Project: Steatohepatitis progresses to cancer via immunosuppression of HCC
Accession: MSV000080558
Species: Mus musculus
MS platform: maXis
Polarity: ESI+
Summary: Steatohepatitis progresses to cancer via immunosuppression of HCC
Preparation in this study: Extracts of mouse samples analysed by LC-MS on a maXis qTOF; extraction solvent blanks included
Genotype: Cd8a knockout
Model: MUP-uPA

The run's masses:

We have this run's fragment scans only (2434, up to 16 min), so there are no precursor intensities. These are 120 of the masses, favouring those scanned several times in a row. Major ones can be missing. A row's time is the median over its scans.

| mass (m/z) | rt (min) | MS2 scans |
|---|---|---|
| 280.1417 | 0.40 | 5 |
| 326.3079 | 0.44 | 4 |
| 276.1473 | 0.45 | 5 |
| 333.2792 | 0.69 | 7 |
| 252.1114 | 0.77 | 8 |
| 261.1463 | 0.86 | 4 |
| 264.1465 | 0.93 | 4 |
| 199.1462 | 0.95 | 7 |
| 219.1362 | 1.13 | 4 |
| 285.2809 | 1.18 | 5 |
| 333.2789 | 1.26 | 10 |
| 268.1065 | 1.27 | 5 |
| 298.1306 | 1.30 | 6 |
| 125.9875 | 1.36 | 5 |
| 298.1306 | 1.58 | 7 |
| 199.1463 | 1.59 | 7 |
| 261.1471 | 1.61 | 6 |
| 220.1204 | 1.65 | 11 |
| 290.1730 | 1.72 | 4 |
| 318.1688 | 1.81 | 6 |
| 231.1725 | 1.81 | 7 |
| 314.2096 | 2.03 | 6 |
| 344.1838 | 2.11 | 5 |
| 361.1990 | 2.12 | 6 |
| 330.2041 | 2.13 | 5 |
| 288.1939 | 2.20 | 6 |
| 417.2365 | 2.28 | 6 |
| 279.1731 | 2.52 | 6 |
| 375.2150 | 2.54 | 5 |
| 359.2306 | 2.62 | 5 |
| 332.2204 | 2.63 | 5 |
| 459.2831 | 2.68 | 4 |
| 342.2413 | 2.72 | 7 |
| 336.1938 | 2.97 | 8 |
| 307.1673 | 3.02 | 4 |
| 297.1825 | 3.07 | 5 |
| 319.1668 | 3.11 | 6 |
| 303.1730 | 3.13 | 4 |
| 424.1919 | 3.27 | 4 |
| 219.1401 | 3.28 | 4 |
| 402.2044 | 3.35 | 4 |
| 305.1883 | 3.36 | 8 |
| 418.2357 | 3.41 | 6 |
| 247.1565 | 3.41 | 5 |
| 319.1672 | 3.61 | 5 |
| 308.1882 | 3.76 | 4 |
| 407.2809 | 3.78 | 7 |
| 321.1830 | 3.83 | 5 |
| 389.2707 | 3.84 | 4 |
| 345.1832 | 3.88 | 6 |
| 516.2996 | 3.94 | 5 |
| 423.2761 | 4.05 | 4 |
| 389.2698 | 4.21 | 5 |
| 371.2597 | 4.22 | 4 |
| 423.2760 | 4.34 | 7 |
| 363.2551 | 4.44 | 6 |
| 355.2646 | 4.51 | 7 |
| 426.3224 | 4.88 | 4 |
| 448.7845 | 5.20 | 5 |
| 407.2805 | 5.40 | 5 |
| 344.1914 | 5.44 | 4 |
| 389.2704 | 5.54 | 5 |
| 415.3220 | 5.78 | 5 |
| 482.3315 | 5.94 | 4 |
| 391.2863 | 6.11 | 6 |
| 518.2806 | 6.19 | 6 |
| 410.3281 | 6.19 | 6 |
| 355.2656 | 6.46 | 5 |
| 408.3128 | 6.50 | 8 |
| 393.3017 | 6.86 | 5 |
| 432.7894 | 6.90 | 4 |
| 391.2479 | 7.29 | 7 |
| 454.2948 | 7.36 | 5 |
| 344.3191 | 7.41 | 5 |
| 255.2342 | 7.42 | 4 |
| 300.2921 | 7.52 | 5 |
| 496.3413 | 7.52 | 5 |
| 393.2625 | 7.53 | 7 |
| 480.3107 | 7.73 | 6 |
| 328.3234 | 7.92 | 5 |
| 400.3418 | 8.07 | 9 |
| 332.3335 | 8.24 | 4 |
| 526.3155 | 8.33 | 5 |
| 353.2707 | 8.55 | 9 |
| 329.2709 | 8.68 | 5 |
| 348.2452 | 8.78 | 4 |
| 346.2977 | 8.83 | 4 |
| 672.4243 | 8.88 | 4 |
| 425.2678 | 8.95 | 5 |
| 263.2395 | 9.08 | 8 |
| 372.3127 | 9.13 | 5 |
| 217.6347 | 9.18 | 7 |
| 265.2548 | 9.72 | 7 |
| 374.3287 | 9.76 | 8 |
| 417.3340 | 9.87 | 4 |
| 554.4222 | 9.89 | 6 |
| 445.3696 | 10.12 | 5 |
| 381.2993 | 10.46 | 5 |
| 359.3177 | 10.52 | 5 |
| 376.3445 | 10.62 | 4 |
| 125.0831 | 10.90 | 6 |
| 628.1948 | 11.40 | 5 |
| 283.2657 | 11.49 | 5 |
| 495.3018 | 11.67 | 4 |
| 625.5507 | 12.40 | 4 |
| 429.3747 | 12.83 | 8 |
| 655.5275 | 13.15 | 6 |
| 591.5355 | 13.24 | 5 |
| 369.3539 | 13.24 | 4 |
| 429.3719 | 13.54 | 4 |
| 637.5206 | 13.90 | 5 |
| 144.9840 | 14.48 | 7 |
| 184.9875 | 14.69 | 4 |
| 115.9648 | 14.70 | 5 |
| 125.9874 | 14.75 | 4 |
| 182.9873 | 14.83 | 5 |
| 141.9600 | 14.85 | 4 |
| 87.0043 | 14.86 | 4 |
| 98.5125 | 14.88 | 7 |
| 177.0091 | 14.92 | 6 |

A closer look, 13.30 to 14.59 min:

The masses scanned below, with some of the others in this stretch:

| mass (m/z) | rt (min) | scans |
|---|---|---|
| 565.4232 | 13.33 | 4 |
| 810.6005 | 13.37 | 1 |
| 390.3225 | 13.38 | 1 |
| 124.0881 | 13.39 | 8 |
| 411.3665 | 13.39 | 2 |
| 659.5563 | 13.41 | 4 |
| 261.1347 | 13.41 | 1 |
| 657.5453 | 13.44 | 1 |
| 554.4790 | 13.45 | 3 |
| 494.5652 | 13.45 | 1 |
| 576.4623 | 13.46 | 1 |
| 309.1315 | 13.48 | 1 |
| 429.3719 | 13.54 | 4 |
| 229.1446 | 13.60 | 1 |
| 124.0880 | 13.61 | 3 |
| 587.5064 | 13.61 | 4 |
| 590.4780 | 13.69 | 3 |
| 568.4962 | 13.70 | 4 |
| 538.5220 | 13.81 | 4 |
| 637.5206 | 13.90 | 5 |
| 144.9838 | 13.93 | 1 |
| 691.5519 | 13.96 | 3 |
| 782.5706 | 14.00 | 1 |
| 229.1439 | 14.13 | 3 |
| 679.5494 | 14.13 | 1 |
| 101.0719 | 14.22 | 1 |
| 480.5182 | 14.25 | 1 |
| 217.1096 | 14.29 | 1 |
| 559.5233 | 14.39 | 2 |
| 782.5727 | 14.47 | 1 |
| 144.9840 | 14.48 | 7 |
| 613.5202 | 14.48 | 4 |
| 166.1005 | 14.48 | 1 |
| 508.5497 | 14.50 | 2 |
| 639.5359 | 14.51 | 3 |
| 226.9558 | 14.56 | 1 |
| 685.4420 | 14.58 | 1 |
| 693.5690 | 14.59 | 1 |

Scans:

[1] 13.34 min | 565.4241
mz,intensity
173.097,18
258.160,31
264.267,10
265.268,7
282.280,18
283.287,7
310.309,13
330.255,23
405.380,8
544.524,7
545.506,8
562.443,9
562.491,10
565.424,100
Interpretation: Formula candidates: C32H57N2O6+, score 0.09. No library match.

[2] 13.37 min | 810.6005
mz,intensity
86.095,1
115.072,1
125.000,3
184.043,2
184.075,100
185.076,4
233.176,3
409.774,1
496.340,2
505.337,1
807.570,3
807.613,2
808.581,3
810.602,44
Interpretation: Lipid: PC 38:4 (C46H84NO8P, [M+H]+). Sum composition; the individual chains are not resolved.

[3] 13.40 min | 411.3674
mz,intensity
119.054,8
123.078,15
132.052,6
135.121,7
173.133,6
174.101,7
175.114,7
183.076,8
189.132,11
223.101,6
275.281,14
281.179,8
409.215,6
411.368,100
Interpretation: Tentative composition C29H47O+. A better scan would help confirm this.

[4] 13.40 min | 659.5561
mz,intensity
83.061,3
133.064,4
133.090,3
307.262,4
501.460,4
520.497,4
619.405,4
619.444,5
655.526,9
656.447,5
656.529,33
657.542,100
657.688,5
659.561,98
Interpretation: Tentative composition C42H75O5+. A better scan would help confirm this.

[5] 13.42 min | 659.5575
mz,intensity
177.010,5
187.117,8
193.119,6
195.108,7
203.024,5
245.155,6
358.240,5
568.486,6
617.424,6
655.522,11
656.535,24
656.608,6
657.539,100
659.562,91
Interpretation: Tentative composition C42H75O5+. A better scan would help confirm this.

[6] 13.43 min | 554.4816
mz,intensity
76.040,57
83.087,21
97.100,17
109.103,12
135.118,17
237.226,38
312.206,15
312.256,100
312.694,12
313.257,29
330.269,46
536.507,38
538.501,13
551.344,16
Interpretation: Tentative composition C33H64NO5+.
Ranked candidates for C33H63NO5 [M+H]+:
  Topostin B-553, CCCCCCCCCCCCCC(CC(=O)NCC(=O)O)OC(=O)CCCCCCCCCCCC(C)C: 0.15
  2-(7-octadecanoyloxytridecanoylamino)acetic acid, CCCCCCCCCCCCCCCCCC(=O)OC(CCCCCC)CCCCCC(=O)NCC(=O)O: 0.09
  2-(8-heptadecanoyloxytetradecanoylamino)acetic acid, CCCCCCCCCCCCCCCCC(=O)OC(CCCCCC)CCCCCCC(=O)NCC(=O)O: 0.06
  2-(8-hexadecanoyloxypentadecanoylamino)acetic acid, CCCCCCCCCCCCCCCC(=O)OC(CCCCCCC)CCCCCCC(=O)NCC(=O)O: 0.06
  2-(7-henicosanoyloxydecanoylamino)acetic acid, CCCCCCCCCCCCCCCCCCCCC(=O)OC(CCC)CCCCCC(=O)NCC(=O)O: 0.04
  not listed: 0.60

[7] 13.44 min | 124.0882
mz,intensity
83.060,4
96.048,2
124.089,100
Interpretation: Ion formula C6H10N3+; adduct and structure open. A better scan would help confirm this.

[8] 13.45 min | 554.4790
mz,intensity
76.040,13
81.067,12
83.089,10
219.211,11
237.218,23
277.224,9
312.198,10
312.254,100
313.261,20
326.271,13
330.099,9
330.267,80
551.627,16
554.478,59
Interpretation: Tentative composition C33H64NO5+.
Ranked candidates for C33H63NO5 [M+H]+:
  Topostin B-553, CCCCCCCCCCCCCC(CC(=O)NCC(=O)O)OC(=O)CCCCCCCCCCCC(C)C: 0.20
  2-(9-tetradecanoyloxyheptadecanoylamino)acetic acid, CCCCCCCCCCCCCC(=O)OC(CCCCCCCC)CCCCCCCC(=O)NCC(=O)O: 0.03
  not listed: 0.77

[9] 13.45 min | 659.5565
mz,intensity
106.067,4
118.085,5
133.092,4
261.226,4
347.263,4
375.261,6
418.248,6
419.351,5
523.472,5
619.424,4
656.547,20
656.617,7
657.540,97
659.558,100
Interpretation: Tentative composition C42H75O5+. A better scan would help confirm this.

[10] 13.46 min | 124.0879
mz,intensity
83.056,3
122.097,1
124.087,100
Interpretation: Ion formula C6H10N3+; adduct and structure open. A better scan would help confirm this.

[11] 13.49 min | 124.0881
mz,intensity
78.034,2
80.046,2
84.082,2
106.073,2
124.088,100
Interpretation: C6H10N3+; most likely C6H9N3 as [M+H]+. No structure assigned.
Ranked candidates for C6H9N3 [M+H]+:
  4-methylpyridine-2,3-diamine, Cc1ccnc(N)c1N: 0.37
  2,3,4,7-tetrahydro-1H-pyrrolo[2,3-d]pyrimidine, c1cc2c([nH]1)NCNC2: 0.05
  3a,4,7,7a-tetrahydro-3H-imidazo[4,5-c]pyridine, C1=NCC2NC=NC2C1: 0.05
  not listed: 0.53

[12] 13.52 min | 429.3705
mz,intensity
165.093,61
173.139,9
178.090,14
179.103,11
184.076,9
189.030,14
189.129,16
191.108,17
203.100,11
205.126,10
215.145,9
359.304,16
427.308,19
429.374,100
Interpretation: Ion formula C29H49O2+; adduct and structure open. A better scan would help confirm this.

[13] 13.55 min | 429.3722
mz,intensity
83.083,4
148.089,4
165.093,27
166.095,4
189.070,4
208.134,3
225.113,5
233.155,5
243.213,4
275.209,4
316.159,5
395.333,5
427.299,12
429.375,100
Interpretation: Ion formula C29H49O2+; adduct and structure open. A better scan would help confirm this.

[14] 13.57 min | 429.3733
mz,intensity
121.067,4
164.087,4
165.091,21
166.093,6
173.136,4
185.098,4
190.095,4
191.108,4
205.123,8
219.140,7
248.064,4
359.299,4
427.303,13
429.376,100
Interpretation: Tentative composition C29H49O2+.

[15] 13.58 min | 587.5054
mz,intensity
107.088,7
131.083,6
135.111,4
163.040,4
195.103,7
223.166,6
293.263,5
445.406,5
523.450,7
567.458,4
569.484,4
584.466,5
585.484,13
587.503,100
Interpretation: Tentative composition C38H67O4+. A better scan would help confirm this.

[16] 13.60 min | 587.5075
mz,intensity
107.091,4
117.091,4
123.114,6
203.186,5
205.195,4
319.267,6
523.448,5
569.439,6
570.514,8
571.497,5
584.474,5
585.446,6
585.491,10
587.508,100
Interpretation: Tentative composition C38H67O4+. A better scan would help confirm this.

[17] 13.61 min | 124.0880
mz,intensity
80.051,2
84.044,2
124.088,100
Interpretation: C6H10N3+; most likely C6H9N3 as [M+H]+. No structure assigned.
Ranked candidates for C6H9N3 [M+H]+:
  benzene-1,3,5-triamine, Nc1cc(N)cc(N)c1: 0.11
  benzene-1,2,4-triamine, Nc1ccc(N)c(N)c1: 0.04
  2-amino-4,6-dimethylpyrimidine, Cc1cc(C)nc(N)n1: 0.03
  not listed: 0.82

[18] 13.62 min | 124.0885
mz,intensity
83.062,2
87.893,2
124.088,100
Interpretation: Tentative composition C6H10N3+. A better scan would help confirm this.

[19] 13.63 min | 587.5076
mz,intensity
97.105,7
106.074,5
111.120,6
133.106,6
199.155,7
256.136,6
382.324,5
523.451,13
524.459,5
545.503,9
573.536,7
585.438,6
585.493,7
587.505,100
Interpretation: Tentative composition C38H67O4+. A better scan would help confirm this.

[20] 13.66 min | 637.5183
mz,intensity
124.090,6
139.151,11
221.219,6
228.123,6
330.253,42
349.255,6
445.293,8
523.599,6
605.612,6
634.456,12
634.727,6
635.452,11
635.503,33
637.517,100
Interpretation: Tentative composition C40H70NaO4+. This ion alone may not settle the call.

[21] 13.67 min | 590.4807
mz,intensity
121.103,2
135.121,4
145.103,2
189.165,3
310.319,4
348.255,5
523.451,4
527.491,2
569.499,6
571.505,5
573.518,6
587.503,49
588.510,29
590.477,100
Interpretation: Tentative composition C36H64NO5+. A better scan would help confirm this.

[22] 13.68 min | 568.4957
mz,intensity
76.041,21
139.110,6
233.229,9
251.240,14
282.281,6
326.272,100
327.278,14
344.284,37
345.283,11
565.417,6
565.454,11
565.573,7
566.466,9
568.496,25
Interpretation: [M+H]+ of C34H65NO5; a weak lead is CC(C)CCCCCCCCCCCC(=O)OC(CCCCCCCCCCCC(C)C)CC(=O)NCC(=O)O or something close to it. Likely class: Carboxylic acids and derivatives.

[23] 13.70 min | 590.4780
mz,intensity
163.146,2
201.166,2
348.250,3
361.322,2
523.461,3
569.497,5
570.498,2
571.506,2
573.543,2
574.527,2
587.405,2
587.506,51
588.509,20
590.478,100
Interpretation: Comes out with scan 22, and the two masses fit one molecule, C34H65NO5, as [M+H]+ there and [M+Na]+ here. The ion is then C34H65NNaO5+.

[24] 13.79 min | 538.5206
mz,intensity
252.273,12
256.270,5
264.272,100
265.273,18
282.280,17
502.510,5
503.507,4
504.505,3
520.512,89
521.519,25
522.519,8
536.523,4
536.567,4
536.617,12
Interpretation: Fragments are those of a ceramide. Mass fits Cer 18:1;O2/16:0, C34H67NO3, as [M+H]+.

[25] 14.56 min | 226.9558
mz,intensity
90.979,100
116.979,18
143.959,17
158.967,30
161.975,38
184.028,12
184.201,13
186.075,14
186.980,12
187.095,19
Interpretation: Likely inorganic or metal-containing ion.

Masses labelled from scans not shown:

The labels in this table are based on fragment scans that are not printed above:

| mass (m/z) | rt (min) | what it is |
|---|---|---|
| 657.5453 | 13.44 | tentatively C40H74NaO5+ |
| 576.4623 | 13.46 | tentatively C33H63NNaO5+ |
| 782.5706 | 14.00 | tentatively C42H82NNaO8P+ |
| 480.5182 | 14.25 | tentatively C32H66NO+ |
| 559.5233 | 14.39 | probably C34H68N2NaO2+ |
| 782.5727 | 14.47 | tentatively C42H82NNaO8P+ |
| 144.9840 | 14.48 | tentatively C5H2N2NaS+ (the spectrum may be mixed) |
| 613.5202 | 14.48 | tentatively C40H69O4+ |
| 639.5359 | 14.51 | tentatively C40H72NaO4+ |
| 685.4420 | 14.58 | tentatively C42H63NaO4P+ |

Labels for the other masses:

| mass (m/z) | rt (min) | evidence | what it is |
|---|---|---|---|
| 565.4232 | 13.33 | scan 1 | unknown |
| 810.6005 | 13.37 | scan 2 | PC 38:4, C46H84NO8P [M+H]+ |
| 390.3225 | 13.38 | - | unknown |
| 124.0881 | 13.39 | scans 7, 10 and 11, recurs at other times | probably C6H9N3 [M+H]+ (perhaps background, or a peak's tail) |
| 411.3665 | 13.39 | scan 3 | tentatively C29H47O+ |
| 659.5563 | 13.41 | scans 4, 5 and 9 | tentatively C42H75O5+ |
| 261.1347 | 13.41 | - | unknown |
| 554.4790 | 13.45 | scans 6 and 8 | tentatively C33H64NO5+ |
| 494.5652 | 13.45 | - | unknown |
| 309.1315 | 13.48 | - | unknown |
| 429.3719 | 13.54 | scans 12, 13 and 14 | probably C29H49O2+ |
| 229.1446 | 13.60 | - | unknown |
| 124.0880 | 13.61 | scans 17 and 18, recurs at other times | probably C6H9N3 [M+H]+ (perhaps background, or a peak's tail) |
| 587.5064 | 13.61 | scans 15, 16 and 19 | tentatively C38H67O4+ |
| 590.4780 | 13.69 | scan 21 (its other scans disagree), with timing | tentatively C36H64NO5+, though it may just be [M+Na]+ of the molecule that gives 568.4962 (C34H65NO5) |
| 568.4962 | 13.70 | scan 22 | tentatively CC(C)CCCCCCCCCCCC(=O)OC(CCCCCCCCCCCC(C)C)CC(=O)NCC(=O)O or an isomer, C34H65NO5 [M+H]+ |
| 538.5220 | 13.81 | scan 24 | Cer 18:1;O2/16:0, C34H67NO3 [M+H]+ |
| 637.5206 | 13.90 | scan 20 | tentatively C40H70NaO4+ |
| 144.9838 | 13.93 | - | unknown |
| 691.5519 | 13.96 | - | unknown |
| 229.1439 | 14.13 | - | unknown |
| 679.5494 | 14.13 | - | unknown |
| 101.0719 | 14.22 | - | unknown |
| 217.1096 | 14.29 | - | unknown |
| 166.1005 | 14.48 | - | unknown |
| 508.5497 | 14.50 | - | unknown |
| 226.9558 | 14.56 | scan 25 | probably an inorganic or metal-containing ion |
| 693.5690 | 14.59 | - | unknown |